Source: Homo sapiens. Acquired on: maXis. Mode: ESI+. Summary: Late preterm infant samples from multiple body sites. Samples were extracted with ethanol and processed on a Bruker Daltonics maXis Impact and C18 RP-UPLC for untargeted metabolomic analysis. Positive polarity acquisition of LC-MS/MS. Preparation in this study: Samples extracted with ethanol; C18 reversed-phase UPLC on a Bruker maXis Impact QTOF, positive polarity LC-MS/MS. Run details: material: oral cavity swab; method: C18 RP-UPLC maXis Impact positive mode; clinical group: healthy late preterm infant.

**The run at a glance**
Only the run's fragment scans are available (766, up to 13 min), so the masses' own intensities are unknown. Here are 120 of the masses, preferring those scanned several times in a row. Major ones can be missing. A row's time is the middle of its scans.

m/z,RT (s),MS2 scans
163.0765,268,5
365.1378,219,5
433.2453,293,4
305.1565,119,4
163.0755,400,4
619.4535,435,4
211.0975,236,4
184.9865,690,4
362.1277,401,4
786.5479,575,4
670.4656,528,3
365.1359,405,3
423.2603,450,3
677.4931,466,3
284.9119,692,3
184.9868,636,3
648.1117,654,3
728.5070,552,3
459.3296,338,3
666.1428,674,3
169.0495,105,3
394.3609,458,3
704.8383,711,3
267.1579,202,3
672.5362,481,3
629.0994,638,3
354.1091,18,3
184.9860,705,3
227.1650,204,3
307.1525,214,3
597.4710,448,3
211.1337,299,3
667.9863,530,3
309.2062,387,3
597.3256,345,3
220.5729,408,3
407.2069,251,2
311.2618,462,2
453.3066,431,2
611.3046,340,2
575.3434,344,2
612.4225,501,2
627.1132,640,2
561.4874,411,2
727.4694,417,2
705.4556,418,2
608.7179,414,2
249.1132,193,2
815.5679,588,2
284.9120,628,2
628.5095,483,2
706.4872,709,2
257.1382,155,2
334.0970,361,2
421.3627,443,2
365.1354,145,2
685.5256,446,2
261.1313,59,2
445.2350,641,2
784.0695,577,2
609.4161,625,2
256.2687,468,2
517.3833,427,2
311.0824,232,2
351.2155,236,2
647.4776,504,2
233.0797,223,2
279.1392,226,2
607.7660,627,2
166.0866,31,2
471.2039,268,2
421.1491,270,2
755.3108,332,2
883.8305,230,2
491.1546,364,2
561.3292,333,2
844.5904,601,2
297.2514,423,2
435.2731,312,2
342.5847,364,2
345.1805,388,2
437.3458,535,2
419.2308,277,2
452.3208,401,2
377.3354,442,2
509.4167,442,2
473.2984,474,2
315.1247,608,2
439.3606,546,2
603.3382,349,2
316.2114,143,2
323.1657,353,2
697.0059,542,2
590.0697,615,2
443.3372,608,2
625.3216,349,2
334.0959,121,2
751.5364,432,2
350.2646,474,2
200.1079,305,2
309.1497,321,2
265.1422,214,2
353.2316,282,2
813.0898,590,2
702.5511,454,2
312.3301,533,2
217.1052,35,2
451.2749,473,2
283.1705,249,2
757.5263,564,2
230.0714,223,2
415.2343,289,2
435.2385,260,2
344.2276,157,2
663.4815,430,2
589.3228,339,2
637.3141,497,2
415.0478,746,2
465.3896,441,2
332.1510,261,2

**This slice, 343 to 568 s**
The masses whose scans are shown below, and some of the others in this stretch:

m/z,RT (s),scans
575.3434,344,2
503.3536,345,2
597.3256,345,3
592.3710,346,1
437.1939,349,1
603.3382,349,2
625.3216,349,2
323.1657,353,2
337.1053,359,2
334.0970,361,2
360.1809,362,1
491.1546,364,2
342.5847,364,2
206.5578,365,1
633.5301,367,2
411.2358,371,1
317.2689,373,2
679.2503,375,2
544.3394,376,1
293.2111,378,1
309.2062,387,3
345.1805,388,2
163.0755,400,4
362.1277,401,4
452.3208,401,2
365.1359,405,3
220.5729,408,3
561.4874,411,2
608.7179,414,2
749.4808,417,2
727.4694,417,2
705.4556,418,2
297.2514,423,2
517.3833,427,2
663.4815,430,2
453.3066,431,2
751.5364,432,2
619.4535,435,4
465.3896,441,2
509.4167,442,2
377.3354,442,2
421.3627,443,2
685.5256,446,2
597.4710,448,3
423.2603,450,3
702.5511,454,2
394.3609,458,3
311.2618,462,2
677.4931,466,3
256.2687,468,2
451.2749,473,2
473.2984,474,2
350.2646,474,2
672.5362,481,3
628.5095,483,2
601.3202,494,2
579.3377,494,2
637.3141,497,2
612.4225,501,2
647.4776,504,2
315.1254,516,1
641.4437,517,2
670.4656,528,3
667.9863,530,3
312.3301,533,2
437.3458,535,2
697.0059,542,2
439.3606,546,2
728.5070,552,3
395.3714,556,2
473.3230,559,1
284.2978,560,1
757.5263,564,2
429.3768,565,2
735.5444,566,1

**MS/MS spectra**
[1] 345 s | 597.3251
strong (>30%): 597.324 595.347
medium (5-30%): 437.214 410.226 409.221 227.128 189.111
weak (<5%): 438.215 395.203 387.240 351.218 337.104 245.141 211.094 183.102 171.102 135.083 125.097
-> Composition C29H50NaO11+; not identified further.
Peak formulas, by exact mass: 597.324: C29H50NaO11+ precursor; 437.214: C21H34NaO8+; 395.203: C19H32NaO7+; 387.240: C20H35O7+; 351.218: C20H31O5+; 227.128: C12H19O4+; 211.094: C9H16NaO4+; 189.111: C9H17O4+; 183.102: C10H15O3+; 171.102: C9H15O3+; 125.097: C8H13O+

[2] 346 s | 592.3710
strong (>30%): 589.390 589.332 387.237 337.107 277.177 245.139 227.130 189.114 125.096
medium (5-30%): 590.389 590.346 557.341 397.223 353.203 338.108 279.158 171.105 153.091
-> Composition C29H54NO11+; not identified further. A better scan would help confirm this.

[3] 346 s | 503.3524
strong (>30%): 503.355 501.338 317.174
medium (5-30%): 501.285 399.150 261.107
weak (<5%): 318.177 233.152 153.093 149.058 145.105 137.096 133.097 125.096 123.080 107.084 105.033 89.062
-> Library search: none. No formula scored well. By mass alone: 137.096 C9H13O+.

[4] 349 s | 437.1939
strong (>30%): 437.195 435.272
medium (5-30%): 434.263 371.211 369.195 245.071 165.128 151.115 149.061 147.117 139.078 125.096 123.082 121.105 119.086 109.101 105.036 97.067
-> Tentative composition C24H30NaO6+. A better scan would help confirm this.

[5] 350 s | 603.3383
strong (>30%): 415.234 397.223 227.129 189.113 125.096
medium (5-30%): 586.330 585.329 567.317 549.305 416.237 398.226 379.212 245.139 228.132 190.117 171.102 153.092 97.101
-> Tentative composition C30H51O12+.
Peak formulas, by exact mass: 585.329: C30H49O11+ loss of H2O; 567.317: C30H47O10+ loss of 2 H2O; 549.305: C30H45O9+ loss of 3 H2O; 415.234: C21H35O8+; 397.223: C21H33O7+; 379.212: C21H31O6+; 245.139: C12H21O5+; 227.129: C12H19O4+; 189.113: C9H17O4+; 171.102: C9H15O3+; 153.092: C9H13O2+; 125.096: C8H13O+; 97.101: C7H13+

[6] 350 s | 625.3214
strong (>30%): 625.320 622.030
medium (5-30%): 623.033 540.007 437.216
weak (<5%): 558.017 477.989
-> Tentative composition C30H50NaO12+. A better scan would help confirm this. Much of the strong signal is not assigned to this ion.

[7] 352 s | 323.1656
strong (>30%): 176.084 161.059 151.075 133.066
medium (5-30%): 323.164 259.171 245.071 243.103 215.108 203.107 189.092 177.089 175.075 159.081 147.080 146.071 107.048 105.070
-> Composition C21H23O3+; not identified further. A better scan would help confirm this.
Peak formulas, by exact mass: 323.164: C21H23O3+ precursor; 243.103: C15H15O3+ loss of C6H8; 203.107: C13H15O2+; 189.092: C12H13O2+; 176.084: C11H12O2+•; 175.075: C11H11O2+; 161.059: C10H9O2+; 159.081: C11H11O+; 151.075: C9H11O2+; 147.080: C10H11O+; 133.066: C9H9O+; 107.048: C7H7O+; 105.070: C8H9+

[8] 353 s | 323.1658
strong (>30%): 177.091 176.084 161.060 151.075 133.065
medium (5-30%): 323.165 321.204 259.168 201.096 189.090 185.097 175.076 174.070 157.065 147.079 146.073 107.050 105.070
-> Composition C21H23O3+; not identified further.
Peak formulas, by exact mass: 323.165: C21H23O3+ precursor; 185.097: C13H13O+; 177.091: C11H13O2+; 176.084: C11H12O2+•; 175.076: C11H11O2+; 161.060: C10H9O2+; 157.065: C11H9O+; 151.075: C9H11O2+; 147.079: C10H11O+; 146.073: C10H10O+•; 133.065: C9H9O+; 107.050: C7H7O+; 105.070: C8H9+

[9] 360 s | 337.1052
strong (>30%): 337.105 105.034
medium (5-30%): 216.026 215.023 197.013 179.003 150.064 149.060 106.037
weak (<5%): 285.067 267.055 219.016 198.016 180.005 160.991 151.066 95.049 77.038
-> [M+Na]+ of C18H18O5, probably Diethylene glycol dibenzoate, O=C(OCCOCCOC(=O)c1ccccc1)c1ccccc1.

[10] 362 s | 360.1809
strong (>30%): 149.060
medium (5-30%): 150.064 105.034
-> Tentative composition C20H26NO5+.
Peak formulas, by exact mass: 149.060: C9H9O2+; 105.034: C7H5O+

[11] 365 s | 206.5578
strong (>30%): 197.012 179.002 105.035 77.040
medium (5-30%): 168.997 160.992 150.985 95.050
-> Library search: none. No formula scored well.

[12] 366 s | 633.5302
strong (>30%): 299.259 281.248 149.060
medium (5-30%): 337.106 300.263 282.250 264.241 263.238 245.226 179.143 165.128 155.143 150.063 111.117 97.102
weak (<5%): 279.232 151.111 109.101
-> Composition C36H73O8+; not identified further.
Peak formulas, by exact mass: 299.259: C18H35O3+; 281.248: C18H33O2+; 279.232: C18H31O2+; 263.238: C18H31O+; 245.226: C18H29+; 179.143: C12H19O+; 165.128: C11H17O+; 155.143: C10H19O+; 151.111: C10H15O+; 149.060: C9H9O2+; 111.117: C8H15+; 109.101: C8H13+; 97.102: C7H13+

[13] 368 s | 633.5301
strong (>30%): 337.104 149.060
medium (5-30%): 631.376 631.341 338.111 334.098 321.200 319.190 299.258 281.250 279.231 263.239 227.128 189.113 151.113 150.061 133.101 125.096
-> Tentative composition C36H73O8+. A better scan would help confirm this.
Peak formulas, by exact mass: 299.258: C18H35O3+; 279.231: C18H31O2+; 227.128: C12H19O4+; 189.113: C9H17O4+; 149.060: C9H9O2+; 133.101: C10H13+; 125.096: C8H13O+

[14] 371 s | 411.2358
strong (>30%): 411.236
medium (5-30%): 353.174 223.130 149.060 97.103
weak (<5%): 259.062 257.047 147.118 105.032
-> Composition C20H36NaO7+; not identified further. Another ion of the same compound would help confirm this.

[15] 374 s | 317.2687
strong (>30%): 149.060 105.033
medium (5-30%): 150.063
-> C18H37O4+; most likely C18H36O4 as [M+H]+. No structure assigned.

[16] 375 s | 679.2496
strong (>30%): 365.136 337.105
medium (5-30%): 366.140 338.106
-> Tentative composition C38H40NaO10+. Another ion of the same compound would help confirm this.

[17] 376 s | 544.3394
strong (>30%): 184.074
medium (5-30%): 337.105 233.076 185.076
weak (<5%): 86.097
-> C28H51NO7P+; most likely C28H50NO7P as [M+H]+. No structure assigned.
Peak formulas, by exact mass: 184.074: C5H15NO4P+; 86.097: C5H12N+

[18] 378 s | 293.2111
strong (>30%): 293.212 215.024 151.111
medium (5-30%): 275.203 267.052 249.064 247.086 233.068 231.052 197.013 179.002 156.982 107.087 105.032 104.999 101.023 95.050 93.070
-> Tentative composition C18H29O3+.

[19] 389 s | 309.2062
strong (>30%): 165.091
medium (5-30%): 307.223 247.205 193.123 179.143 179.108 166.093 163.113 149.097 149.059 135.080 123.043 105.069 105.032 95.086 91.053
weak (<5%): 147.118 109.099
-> C18H29O4+; most likely C18H28O4 as [M+H]+. No structure assigned.
Peak formulas, by exact mass: 247.205: C17H27O+ loss of CH2O3; 193.123: C12H17O2+; 179.143: C12H19O+; 179.108: C11H15O2+; 165.091: C10H13O2+; 163.113: C11H15O+; 149.059: C9H9O2+; 147.118: C11H15+; 135.080: C9H11O+; 123.043: C7H7O2+; 105.069: C8H9+; 105.032: C7H5O+; 95.086: C7H11+; 91.053: C7H7+

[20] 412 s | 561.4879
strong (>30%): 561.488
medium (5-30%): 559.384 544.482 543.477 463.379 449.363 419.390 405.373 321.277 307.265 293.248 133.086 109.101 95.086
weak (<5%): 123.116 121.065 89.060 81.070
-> Composition C36H65O4+; not identified further.
Peak formulas, by exact mass: 561.488: C36H65O4+ precursor; 544.482: C36H64O3+•; 543.477: C36H63O3+ loss of H2O; 463.379: C29H51O4+ loss of C7H14; 449.363: C28H49O4+; 419.390: C28H51O2+; 405.373: C27H49O2+; 321.277: C21H37O2+; 307.265: C20H35O2+; 293.248: C19H33O2+; 123.116: C9H15+; 121.065: C8H9O+; 109.101: C8H13+; 95.086: C7H11+; 81.070: C6H9+

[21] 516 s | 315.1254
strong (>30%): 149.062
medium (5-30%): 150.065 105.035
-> Tentative composition C18H19O5+. A better scan would help confirm this. Much of the strong signal is not assigned to this ion.

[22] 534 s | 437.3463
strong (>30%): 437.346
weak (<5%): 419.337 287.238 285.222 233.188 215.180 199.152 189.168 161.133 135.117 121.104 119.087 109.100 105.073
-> Tentative composition C27H49O2S+.
Peak formulas, by exact mass: 437.346: C27H49O2S+ precursor; 287.238: C20H31O+; 215.180: C16H23+; 199.152: C12H23S+; 189.168: C11H25S+; 161.133: C12H17+; 135.117: C10H15+; 109.100: C8H13+; 105.073: C5H13S+
Chance of each structure for C27H48O2S [M+H]+: CCCSCCCC(C)C1CCC2C3CC(O)C4CC(O)CCC4(C)C3CCC12C, p=0.09; CC(CCCS(C)(C)O)C1CCC2C3CC=C4CC(C)(O)CCC4(C)C3CCC12C, p=0.07; something else, p=0.84

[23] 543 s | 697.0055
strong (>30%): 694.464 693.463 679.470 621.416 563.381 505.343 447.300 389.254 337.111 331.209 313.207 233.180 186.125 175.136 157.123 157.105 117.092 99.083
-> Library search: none. No formula scored well. By mass alone: 157.123 C9H17O2+, 117.092 C6H13O2+.

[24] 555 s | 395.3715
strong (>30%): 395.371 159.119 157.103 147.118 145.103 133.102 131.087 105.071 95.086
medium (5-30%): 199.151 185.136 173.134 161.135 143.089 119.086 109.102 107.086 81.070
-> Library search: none. No formula scored well. By mass alone: 119.086 C9H11+, 109.102 C8H13+, 107.086 C8H11+, 95.086 C7H11+, 81.070 C6H9+.

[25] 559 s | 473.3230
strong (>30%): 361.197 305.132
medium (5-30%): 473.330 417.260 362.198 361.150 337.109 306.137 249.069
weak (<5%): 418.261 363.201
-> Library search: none. Tentative formulas, best first: C24H45N2O7+ 0.15. Neutral losses: C4H8 to 417.260.

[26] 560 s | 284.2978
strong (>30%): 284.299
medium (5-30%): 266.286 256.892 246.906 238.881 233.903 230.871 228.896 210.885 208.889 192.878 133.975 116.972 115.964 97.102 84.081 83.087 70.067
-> Likely inorganic or metal-containing ion. A better scan would help confirm this.

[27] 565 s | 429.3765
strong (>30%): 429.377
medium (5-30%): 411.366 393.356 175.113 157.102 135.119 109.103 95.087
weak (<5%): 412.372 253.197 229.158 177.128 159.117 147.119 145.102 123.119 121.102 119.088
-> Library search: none. No formula scored well. Neutral losses: H2O to 411.366, 2 H2O to 393.356. By mass alone: 159.117 C12H15+, 121.102 C9H13+.

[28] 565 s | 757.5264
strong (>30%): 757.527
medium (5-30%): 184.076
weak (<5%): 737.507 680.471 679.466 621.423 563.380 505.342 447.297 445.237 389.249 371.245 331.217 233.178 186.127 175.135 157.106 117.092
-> Tentative composition C42H75N2NaO6P+. Another ion of the same compound would help confirm this.
Peak formulas, by exact mass: 757.527: C42H75N2NaO6P+ precursor; 445.237: C23H37NNaO4P+•; 389.249: C27H33O2+; 186.127: C13H16N+; 184.076: C12H10NO+; 117.092: C6H13O2+

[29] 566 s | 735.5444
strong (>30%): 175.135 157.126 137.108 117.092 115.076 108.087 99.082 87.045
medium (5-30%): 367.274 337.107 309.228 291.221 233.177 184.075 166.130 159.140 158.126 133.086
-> Tentative composition C42H76N2O6P+. A better scan would help confirm this.

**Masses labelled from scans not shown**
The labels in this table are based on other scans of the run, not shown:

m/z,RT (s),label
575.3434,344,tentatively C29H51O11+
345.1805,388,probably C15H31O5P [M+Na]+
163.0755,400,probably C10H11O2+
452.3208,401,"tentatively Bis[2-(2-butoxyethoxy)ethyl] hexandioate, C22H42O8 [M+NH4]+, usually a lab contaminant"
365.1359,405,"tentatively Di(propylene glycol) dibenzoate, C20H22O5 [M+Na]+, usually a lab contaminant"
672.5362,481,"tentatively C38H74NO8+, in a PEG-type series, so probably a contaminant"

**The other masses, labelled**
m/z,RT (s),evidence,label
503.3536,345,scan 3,not assigned
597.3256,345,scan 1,C29H50NaO11+
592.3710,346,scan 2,probably C29H54NO11+
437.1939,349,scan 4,tentatively C24H30NaO6+
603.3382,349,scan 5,tentatively C30H51O12+
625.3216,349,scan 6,tentatively C30H50NaO12+ (the spectrum may be mixed)
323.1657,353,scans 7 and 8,probably C21H23O3+
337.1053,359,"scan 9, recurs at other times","likely Diethylene glycol dibenzoate, C18H18O5 [M+Na]+, usually a lab contaminant (perhaps background, or a peak's tail)"
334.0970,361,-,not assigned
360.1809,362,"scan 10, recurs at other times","tentatively C20H26NO5+ (perhaps background, or a peak's tail)"
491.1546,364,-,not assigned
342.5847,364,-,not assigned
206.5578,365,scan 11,not assigned
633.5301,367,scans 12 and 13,C36H73O8+
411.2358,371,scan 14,probably C20H36NaO7+
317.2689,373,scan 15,probably C18H36O4 [M+H]+
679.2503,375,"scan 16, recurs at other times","tentatively C38H40NaO10+ (perhaps background, or a peak's tail)"
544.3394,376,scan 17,probably C28H50NO7P [M+H]+
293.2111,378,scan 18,tentatively C18H29O3+
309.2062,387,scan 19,probably C18H28O4 [M+H]+
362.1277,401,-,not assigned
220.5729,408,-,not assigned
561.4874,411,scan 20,C36H65O4+
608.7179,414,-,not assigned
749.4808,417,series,"probably a PEG-type polymer or detergent, one of a series with steps of C2H4O"
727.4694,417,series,"probably a PEG-type polymer or detergent, one of a series with steps of C2H4O"
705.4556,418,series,"probably a PEG-type polymer or detergent, one of a series with steps of C2H4O"
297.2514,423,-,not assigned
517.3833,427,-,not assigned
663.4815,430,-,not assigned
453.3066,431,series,"probably a PEG-type polymer or detergent, one of a series with steps of C2H4O"
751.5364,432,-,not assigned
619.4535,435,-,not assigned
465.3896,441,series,"probably a PEG-type polymer or detergent, one of a series with steps of C2H4O"
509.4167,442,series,"probably a PEG-type polymer or detergent, one of a series with steps of C2H4O"
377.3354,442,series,"probably a PEG-type polymer or detergent, one of a series with steps of C2H4O"
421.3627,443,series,"probably a PEG-type polymer or detergent, one of a series with steps of C2H4O"
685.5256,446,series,"probably a PEG-type polymer or detergent, one of a series with steps of C2H4O"
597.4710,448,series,"probably a PEG-type polymer or detergent, one of a series with steps of C2H4O"
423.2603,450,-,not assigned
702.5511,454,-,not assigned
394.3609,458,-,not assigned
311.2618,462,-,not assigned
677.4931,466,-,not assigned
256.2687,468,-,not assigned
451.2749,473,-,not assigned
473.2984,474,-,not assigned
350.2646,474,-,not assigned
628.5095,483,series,"probably a PEG-type polymer or detergent, one of a series with steps of C2H4O"
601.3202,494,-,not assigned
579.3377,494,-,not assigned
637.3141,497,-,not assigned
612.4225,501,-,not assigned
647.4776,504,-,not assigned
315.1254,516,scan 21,tentatively C18H19O5+ (the spectrum may be mixed)
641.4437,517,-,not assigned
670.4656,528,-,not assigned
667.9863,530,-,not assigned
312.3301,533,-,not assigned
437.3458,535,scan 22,tentatively C27H49O2S+
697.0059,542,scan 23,not assigned
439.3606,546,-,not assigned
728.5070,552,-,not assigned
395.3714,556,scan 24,not assigned
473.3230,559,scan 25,not assigned
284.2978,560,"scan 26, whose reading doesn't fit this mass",not assigned
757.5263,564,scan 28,tentatively C42H75N2NaO6P+
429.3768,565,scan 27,not assigned
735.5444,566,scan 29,tentatively C42H76N2O6P+